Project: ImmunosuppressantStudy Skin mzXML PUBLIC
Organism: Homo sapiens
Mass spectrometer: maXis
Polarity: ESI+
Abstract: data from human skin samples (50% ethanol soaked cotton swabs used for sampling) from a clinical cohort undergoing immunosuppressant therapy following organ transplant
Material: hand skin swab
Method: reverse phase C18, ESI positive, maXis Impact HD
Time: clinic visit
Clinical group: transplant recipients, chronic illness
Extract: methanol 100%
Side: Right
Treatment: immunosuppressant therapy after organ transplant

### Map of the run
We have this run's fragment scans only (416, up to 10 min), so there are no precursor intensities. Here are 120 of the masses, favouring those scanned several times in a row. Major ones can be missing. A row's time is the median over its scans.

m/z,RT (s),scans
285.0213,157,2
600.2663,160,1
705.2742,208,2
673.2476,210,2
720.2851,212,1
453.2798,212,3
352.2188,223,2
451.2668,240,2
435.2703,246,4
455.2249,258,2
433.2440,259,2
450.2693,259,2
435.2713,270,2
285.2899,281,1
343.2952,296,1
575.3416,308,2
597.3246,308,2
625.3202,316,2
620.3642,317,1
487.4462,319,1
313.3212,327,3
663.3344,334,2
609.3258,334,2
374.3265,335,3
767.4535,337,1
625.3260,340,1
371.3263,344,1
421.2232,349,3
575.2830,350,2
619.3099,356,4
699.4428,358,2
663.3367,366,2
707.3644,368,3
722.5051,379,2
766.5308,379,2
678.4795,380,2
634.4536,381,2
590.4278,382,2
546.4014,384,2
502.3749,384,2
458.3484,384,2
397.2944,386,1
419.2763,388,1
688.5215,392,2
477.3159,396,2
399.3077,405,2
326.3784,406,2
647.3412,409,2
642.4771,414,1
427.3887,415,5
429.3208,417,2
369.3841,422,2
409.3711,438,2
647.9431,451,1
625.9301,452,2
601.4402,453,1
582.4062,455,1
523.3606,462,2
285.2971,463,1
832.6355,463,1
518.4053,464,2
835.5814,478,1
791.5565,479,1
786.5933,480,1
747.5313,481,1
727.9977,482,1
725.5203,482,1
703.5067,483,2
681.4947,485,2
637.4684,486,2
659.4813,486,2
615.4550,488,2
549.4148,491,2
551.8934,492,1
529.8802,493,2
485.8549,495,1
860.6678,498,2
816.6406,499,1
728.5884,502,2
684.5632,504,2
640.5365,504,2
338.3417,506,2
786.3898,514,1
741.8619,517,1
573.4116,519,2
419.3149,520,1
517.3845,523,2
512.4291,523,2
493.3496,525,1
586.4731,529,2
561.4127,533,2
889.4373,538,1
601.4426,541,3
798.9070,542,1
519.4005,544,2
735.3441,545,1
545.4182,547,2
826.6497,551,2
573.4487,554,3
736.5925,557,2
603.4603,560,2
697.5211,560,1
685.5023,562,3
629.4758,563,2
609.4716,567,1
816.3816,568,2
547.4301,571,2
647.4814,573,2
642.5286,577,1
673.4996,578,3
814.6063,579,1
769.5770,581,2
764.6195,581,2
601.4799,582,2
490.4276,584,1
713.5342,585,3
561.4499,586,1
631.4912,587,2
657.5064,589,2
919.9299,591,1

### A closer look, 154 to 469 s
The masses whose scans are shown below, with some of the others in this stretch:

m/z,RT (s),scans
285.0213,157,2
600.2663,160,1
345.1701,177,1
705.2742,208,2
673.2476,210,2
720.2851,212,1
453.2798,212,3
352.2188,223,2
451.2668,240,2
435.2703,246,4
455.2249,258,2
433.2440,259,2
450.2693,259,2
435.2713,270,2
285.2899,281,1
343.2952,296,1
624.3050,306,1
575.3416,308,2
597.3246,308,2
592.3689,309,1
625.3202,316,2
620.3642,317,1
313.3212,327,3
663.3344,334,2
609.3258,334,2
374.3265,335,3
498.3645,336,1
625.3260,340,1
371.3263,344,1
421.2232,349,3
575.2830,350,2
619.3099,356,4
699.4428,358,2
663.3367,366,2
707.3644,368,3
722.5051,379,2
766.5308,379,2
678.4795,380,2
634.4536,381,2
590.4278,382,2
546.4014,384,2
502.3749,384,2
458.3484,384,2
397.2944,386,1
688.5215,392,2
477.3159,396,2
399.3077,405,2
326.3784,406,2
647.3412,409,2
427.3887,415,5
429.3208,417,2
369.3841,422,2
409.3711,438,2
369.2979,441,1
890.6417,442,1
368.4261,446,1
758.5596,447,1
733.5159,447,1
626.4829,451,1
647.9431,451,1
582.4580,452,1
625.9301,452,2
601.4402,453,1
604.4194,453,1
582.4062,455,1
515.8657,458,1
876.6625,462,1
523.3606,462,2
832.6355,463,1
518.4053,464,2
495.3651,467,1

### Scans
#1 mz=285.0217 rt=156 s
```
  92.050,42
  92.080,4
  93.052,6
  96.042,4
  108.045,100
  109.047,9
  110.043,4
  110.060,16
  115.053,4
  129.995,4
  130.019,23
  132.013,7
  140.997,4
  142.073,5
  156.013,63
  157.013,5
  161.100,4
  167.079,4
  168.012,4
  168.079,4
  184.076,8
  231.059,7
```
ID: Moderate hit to Sulfachloropyridazine, Nc1ccc(S(=O)(=O)Nc2ccc(Cl)nn2)cc1; C10H9ClN4O2S as [M+H]+. The formula is firmer than the structure.
Peak assignments:
- 110.060 = C6H8NO+ (C4H2ClN3OS lost)
- 108.045 = C6H6NO+ (C4H4ClN3OS lost)
- 92.050 = C6H6N+ (C4H4ClN3O2S lost)

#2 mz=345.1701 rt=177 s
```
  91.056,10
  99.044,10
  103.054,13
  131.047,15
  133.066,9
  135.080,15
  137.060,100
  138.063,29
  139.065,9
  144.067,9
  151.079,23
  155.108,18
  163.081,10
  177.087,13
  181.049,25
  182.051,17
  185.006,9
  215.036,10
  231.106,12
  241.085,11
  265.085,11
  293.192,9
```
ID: Ion formula C20H25O5+; adduct and structure open.
Candidates, with the chance of each:
- Secoisolariciresinol, COc1cc(CC(CO)C(CO)Cc2ccc(O)c(OC)c2)ccc1O as [M+H-H2O]+: 26%
- 3,4-Divanillyltetrahydrofuran, COc1cc(CC2COCC2Cc2ccc(O)c(OC)c2)ccc1O as [M+H]+: 15%
- not listed: 59%
Peak assignments:
- 265.085 = C17H13O3+
- 241.085 = C15H13O3+ (C5H12O2 lost)
- 181.049 = C9H9O4+ (C11H16O lost)
- 137.060 = C8H9O2+
- 135.080 = C9H11O+
- 133.066 = C9H9O+
- 103.054 = C8H7+
- 99.044 = C5H7O2+

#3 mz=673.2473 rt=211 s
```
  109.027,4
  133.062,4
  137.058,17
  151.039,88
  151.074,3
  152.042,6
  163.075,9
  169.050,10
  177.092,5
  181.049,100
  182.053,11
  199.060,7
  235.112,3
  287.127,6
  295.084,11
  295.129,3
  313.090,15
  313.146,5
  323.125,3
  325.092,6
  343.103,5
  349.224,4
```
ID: Ion formula C34H41O14+; adduct and structure open.
Peak assignments:
- 343.103 = C15H19O9+
- 325.092 = C15H17O8+
- 313.090 = C14H17O8+
- 287.127 = C17H19O4+
- 199.060 = C9H11O5+
- 181.049 = C9H9O4+
- 177.092 = C11H13O2+
- 169.050 = C8H9O4+
- 163.075 = C10H11O2+
- 151.039 = C8H7O3+
- 109.027 = C6H5O2+

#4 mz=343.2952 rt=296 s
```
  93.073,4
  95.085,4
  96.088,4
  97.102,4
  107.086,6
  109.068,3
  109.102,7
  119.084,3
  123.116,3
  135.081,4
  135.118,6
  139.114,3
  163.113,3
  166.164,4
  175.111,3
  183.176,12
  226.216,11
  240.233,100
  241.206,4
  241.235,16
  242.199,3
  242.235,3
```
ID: Ion formula C19H39N2O3+; adduct and structure open.
Peak assignments:
- 240.233 = C15H30NO+ (C4H9NO2 lost)
- 226.216 = C14H28NO+ (C5H11NO2 lost)
- 135.081 = C9H11O+
- 109.102 = C8H13+
- 107.086 = C8H11+
- 95.085 = C7H11+

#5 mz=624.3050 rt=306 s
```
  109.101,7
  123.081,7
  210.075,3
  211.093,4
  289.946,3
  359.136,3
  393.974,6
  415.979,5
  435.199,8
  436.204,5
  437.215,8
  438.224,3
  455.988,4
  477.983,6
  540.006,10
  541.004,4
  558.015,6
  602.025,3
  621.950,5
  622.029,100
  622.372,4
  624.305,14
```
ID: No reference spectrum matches. Formula: undetermined. Low-mass fragments fit 123.081 C8H11O+, 109.101 C8H13+.

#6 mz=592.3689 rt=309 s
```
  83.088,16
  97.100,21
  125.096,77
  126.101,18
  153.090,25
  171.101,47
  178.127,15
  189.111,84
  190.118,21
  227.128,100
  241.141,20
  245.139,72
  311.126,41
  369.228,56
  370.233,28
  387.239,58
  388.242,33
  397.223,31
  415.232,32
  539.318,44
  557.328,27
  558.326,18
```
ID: Ion C29H54NO11+, likely [M+NH4]+ of C29H50O11; structure open.
Peak assignments:
- 558.326 = C28H48NO10+
- 539.318 = C29H47O9+ (2 H2O + NH3 lost)
- 415.232 = C21H35O8+ (C8H19NO3 lost)
- 387.239 = C20H35O7+
- 369.228 = C20H33O6+
- 245.139 = C12H21O5+
- 227.128 = C12H19O4+
- 189.111 = C9H17O4+
- 171.101 = C9H15O3+
- 153.090 = C9H13O2+
- 125.096 = C8H13O+
- 97.100 = C7H13+

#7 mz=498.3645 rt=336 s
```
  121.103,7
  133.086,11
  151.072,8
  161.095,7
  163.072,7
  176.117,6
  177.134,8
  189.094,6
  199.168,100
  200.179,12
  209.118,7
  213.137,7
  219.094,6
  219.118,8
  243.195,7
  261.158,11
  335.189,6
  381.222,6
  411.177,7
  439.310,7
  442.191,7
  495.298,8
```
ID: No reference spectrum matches. Formula: undetermined.

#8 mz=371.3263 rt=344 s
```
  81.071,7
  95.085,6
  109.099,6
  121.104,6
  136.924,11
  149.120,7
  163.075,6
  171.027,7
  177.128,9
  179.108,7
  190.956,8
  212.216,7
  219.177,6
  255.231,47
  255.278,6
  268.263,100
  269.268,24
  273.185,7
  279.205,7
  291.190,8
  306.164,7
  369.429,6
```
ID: Ion formula C21H43N2O3+; adduct and structure open.
Peak assignments:
- 268.263 = C17H34NO+ (C4H9NO2 lost)
- 255.278 = C16H35N2+ (C5H8O3 lost)
- 255.231 = C16H31O2+ (C5H12N2O lost)
- 177.128 = C12H17O+
- 163.075 = C10H11O2+
- 95.085 = C7H11+

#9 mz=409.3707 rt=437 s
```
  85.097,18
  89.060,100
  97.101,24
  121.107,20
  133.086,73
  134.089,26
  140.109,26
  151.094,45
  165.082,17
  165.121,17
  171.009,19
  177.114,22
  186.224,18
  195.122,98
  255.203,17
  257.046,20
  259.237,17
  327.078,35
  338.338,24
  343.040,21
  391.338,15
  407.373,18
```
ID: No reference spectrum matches. Formula: undetermined. Low-mass fragments fit 97.101 C7H13+, 89.060 C4H9O2+.

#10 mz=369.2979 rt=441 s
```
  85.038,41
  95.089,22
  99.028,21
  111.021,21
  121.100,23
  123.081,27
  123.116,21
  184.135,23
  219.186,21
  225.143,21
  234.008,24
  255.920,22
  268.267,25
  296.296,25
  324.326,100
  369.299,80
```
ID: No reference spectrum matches. Formula: undetermined. Low-mass fragments fit 123.116 C9H15+, 123.081 C8H11O+.

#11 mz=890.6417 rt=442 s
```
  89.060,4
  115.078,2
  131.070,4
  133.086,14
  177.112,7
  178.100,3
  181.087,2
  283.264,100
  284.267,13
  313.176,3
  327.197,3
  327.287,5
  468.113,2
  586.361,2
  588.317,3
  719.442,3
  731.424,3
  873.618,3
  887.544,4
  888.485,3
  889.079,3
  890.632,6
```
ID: [M+NH4]+ of C44H88O16; a weak lead is CCCCCCCCCCCCCCCC(=O)OCCOCCOCCOCCOCCOCCOCCOCCOCCOCCOCCOCCOCCOCCO or something close to it.
Peak assignments:
- 890.632 = C44H92NO16+ precursor
- 283.264 = C18H35O2+
- 177.112 = C8H17O4+
- 133.086 = C6H13O3+
- 89.060 = C4H9O2+

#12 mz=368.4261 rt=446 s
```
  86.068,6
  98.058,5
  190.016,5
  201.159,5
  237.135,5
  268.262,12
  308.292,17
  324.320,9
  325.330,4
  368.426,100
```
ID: Ion formula C25H54N+; adduct and structure open. A better scan would help confirm this.

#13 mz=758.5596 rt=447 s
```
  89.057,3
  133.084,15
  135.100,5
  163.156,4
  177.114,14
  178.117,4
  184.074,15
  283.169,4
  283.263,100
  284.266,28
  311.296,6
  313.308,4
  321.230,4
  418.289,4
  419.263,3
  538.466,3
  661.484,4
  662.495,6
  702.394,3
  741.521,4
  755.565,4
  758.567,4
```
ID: [M+NH4]+ of C38H76O13; a weak lead is CCCCCCCCCCCCCCCC(=O)OCCOCCOCCOCCOCCOCCOCCOCCOCCOCCOCCO or something close to it. A better scan would help confirm this.
Peak assignments:
- 758.567 = C38H80NO13+ precursor
- 311.296 = C20H39O2+
- 283.263 = C18H35O2+

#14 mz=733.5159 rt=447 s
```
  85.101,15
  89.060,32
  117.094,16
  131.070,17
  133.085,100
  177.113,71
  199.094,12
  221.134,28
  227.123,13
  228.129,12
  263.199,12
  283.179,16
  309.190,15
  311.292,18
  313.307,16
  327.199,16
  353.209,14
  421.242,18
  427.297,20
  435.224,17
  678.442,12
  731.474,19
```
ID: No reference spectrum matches. Formula: undetermined. Low-mass fragments fit 89.060 C4H9O2+, 85.101 C6H13+.

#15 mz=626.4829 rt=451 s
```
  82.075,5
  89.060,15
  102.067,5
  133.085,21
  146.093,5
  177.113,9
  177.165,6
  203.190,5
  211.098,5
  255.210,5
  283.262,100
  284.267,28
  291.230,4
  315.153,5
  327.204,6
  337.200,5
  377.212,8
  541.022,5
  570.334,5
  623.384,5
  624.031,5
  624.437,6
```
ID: [M+NH4]+ of C32H64O10; a weak lead is CCCCCCCCCCCCCCCC(=O)OCCOCCOCCOCCOCCOCCOCCOCCO or something close to it. A better scan would help confirm this.
Peak assignments:
- 337.200 = C19H29O5+
- 283.262 = C18H35O2+
- 255.210 = C19H27+
- 211.098 = C11H15O4+
- 177.113 = C8H17O4+
- 89.060 = C4H9O2+

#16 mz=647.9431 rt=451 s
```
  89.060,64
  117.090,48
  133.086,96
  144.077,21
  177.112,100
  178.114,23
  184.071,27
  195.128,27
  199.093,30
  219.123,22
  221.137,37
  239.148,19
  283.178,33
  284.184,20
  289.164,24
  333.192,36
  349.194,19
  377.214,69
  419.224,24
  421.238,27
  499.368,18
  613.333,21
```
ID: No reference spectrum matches. Formula: undetermined. Low-mass fragments fit 133.086 C6H13O3+, 89.060 C4H9O2+.

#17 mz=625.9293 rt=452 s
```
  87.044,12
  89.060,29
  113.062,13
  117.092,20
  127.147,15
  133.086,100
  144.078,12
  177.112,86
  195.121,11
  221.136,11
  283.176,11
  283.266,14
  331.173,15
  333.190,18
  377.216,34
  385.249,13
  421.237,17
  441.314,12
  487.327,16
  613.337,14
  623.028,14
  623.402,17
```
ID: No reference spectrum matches. Formula: undetermined. Low-mass fragments fit 133.086 C6H13O3+, 117.092 C6H13O2+, 89.060 C4H9O2+, 87.044 C4H7O2+.

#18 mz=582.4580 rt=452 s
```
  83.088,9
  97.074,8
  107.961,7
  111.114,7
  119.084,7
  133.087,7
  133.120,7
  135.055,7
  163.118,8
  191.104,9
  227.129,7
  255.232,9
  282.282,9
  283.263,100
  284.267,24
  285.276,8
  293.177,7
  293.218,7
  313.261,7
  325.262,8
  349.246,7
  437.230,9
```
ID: Ion formula probably C30H64NO9+. The call may need more than this one scan.
Candidates for C30H60O9 [M+NH4]+, with the chance of each:
- CCCCCCCCCCCCCCCC(=O)OCCOCCOCCOCCOCCOCCOCCO: 39%
- not listed: 61%
Peak assignments:
- 293.177 = C17H25O4+
- 283.263 = C18H35O2+
- 255.232 = C16H31O2+
- 227.129 = C12H19O4+

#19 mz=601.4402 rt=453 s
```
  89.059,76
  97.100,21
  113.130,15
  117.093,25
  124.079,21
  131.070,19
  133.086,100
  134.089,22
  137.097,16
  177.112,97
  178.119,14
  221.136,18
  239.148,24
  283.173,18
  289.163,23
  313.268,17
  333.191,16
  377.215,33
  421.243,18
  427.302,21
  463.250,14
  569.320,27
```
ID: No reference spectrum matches. Formula: undetermined. Low-mass fragments fit 137.097 C9H13O+, 97.100 C7H13+, 89.059 C4H9O2+.

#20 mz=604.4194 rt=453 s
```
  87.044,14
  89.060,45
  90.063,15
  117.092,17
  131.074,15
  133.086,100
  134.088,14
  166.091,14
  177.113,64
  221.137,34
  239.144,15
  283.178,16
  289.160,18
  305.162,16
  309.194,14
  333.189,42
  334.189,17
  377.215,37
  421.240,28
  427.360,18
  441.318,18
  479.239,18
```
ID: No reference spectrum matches. Formula: undetermined. Low-mass fragments fit 133.086 C6H13O3+, 89.060 C4H9O2+, 87.044 C4H7O2+.

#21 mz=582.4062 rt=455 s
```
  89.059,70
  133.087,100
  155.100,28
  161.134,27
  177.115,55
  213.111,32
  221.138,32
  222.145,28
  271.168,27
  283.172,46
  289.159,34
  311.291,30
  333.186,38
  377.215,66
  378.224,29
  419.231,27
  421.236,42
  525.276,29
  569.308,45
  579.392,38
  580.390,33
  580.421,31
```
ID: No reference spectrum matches. Formula: undetermined. Low-mass fragments fit 133.087 C6H13O3+, 89.059 C4H9O2+.

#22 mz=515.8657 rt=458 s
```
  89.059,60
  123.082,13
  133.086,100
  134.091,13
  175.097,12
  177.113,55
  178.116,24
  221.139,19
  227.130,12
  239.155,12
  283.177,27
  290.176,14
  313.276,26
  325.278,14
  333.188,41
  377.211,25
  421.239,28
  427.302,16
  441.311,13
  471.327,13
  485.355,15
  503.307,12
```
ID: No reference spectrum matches. Formula: undetermined. Low-mass fragments fit 123.082 C8H11O+, 89.059 C4H9O2+.

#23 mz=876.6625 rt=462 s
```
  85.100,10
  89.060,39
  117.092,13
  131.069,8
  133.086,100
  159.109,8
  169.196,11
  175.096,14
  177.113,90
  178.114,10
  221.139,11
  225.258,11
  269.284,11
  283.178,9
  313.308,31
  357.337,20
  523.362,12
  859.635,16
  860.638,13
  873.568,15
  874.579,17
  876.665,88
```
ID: [M+NH4]+ of C44H90O15; a weak lead is CCCCCCCCCCCCCCCCOCCOCCOCCOCCOCCOCCOCCOCCOCCOCCOCCOCCOCCOCCO or something close to it.
Candidates for C44H90O15 [M+NH4]+, with the chance of each:
- CCCCCCCCCCCCCCCCOCCOCCOCCOCCOCCOCCOCCOCCOCCOCCOCCOCCOCCOCCO: 33%
- not listed: 67%
Peak assignments:
- 876.665 = C44H94NO15+ precursor
- 859.635 = C44H91O15+ (NH3 lost)
- 357.337 = C22H45O3+
- 269.284 = C18H37O+
- 225.258 = C16H33+
- 221.139 = C10H21O5+
- 175.096 = C8H15O4+
- 169.196 = C12H25+
- 133.086 = C6H13O3+
- 131.069 = C6H11O3+
- 89.060 = C4H9O2+
- 85.100 = C6H13+

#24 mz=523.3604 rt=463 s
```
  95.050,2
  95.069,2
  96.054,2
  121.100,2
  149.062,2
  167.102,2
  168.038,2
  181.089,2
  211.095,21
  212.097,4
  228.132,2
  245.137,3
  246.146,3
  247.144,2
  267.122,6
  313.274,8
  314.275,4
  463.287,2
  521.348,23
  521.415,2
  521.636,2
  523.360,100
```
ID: Ion formula probably C28H52NaO7+.
Peak assignments:
- 523.360 = C28H52NaO7+ precursor
- 313.274 = C19H37O3+
- 245.137 = C10H22NaO5+
- 211.095 = C9H16NaO4+
- 121.100 = C9H13+
- 95.050 = C6H7O+

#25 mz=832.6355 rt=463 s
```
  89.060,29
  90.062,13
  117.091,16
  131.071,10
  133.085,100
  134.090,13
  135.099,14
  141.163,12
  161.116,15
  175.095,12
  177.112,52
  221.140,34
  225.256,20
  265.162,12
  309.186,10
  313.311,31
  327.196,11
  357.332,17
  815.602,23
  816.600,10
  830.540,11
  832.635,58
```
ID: Ion C42H90NO14+, likely [M+NH4]+ of C42H86O14; structure open.
Candidates for C42H86O14 [M+NH4]+, with the chance of each:
- CCCCCCCCCCCCCCCCOCCOCCOCCOCCOCCOCCOCCOCCOCCOCCOCCOCCOCCO: 26%
- not listed: 74%
Peak assignments:
- 832.635 = C42H90NO14+ precursor
- 816.600 = C41H86NO14+ (CH4 lost)
- 327.196 = C21H27O3+
- 313.311 = C20H41O2+
- 309.186 = C21H25O2+
- 221.140 = C10H21O5+
- 177.112 = C8H17O4+
- 141.163 = C10H21+
- 133.085 = C6H13O3+
- 131.071 = C6H11O3+
- 117.091 = C6H13O2+
- 89.060 = C4H9O2+

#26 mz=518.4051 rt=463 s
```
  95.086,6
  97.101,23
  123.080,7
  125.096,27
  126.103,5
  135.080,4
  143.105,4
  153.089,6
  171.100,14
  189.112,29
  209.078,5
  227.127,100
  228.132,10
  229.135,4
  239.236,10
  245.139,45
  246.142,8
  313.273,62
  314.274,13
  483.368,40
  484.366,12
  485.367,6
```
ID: Ion formula probably C28H56NO7+.
Peak assignments:
- 484.366 = C27H50NO6+
- 483.368 = C28H51O6+ (H2O + NH3 lost)
- 313.273 = C19H37O3+
- 245.139 = C12H21O5+
- 239.236 = C16H31O+
- 227.127 = C12H19O4+
- 189.112 = C9H17O4+
- 135.080 = C9H11O+
- 125.096 = C8H13O+
- 123.080 = C8H11O+
- 97.101 = C7H13+
- 95.086 = C7H11+

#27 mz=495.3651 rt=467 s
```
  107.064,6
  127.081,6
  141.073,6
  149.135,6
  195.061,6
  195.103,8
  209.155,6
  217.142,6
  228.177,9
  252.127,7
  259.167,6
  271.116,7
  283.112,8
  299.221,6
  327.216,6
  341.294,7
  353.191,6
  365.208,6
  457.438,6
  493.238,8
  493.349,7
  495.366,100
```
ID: Ion formula probably C27H52NaO6+. Another ion of the same compound would help confirm this.

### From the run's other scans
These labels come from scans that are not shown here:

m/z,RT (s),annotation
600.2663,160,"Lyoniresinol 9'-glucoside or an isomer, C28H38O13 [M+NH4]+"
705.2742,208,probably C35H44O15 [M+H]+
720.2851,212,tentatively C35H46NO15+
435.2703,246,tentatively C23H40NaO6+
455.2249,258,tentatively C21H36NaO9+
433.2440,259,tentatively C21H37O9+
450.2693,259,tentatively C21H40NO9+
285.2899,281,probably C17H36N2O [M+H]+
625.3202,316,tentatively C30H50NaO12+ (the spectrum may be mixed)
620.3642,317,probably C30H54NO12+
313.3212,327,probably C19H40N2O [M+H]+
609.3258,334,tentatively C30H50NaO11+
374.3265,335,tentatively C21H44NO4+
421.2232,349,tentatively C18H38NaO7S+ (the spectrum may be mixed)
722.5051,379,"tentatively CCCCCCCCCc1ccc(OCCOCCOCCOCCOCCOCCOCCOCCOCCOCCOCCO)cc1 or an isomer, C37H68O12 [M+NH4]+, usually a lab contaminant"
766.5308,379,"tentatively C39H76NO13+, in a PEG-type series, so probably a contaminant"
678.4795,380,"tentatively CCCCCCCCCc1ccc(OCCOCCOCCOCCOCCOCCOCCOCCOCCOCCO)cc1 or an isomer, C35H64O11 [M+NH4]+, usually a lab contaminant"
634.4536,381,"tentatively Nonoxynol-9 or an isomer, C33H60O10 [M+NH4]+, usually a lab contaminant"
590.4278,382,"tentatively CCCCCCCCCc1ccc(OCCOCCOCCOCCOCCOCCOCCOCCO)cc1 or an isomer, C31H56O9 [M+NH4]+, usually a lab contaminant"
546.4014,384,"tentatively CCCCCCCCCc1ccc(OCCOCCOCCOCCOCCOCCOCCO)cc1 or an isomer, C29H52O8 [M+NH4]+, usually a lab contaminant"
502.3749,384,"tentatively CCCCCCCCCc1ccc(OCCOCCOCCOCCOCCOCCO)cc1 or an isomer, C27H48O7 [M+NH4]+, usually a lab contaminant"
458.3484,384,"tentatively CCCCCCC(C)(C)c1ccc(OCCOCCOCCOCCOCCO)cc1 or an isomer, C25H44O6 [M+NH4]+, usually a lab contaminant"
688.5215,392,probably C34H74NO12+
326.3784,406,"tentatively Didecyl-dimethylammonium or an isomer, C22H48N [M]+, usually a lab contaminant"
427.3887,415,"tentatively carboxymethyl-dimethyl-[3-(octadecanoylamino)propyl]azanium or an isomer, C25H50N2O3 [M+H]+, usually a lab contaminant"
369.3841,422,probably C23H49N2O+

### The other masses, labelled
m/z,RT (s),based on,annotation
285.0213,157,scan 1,"tentatively Sulfachloropyridazine or an isomer, C10H9ClN4O2S [M+H]+, often an added standard"
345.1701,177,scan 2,C20H25O5+
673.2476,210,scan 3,C34H41O14+
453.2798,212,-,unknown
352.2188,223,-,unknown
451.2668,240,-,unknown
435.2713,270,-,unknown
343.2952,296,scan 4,C19H39N2O3+
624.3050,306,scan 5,unknown
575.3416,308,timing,probably [M+H]+ of the molecule that gives 592.3689 (C29H50O11)
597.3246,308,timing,probably [M+Na]+ of the molecule that gives 592.3689 (C29H50O11)
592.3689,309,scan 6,probably C29H50O11 [M+NH4]+
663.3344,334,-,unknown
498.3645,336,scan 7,unknown
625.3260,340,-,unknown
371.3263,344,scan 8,C21H43N2O3+
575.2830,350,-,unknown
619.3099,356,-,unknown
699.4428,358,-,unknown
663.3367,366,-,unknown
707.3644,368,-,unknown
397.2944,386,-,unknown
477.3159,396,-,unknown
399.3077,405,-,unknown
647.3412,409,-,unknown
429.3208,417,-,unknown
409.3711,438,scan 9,unknown
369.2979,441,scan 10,unknown
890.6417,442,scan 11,"tentatively CCCCCCCCCCCCCCCC(=O)OCCOCCOCCOCCOCCOCCOCCOCCOCCOCCOCCOCCOCCOCCO or an isomer, C44H88O16 [M+NH4]+, usually a lab contaminant"
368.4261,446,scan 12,probably C25H54N+
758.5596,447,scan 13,"tentatively CCCCCCCCCCCCCCCC(=O)OCCOCCOCCOCCOCCOCCOCCOCCOCCOCCOCCO or an isomer, C38H76O13 [M+NH4]+, usually a lab contaminant"
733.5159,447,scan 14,unknown
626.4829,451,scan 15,"tentatively CCCCCCCCCCCCCCCC(=O)OCCOCCOCCOCCOCCOCCOCCOCCO or an isomer, C32H64O10 [M+NH4]+, usually a lab contaminant"
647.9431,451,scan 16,unknown
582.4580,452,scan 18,tentatively C30H64NO9+
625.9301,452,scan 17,unknown
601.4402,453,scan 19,unknown
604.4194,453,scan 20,unknown
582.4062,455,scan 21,unknown
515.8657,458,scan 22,unknown
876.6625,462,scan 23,"tentatively CCCCCCCCCCCCCCCCOCCOCCOCCOCCOCCOCCOCCOCCOCCOCCOCCOCCOCCOCCO or an isomer, C44H90O15 [M+NH4]+, usually a lab contaminant"
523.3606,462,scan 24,tentatively C28H52NaO7+
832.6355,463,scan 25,probably C42H86O14 [M+NH4]+
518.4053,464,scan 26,tentatively C28H56NO7+
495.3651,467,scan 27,tentatively C27H52NaO6+

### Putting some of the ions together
- At 309 s, 3 masses probably come from one molecule, C29H50O11: 592.3689 [M+NH4]+, 575.3416 [M+H]+ and 597.3246 [M+Na]+.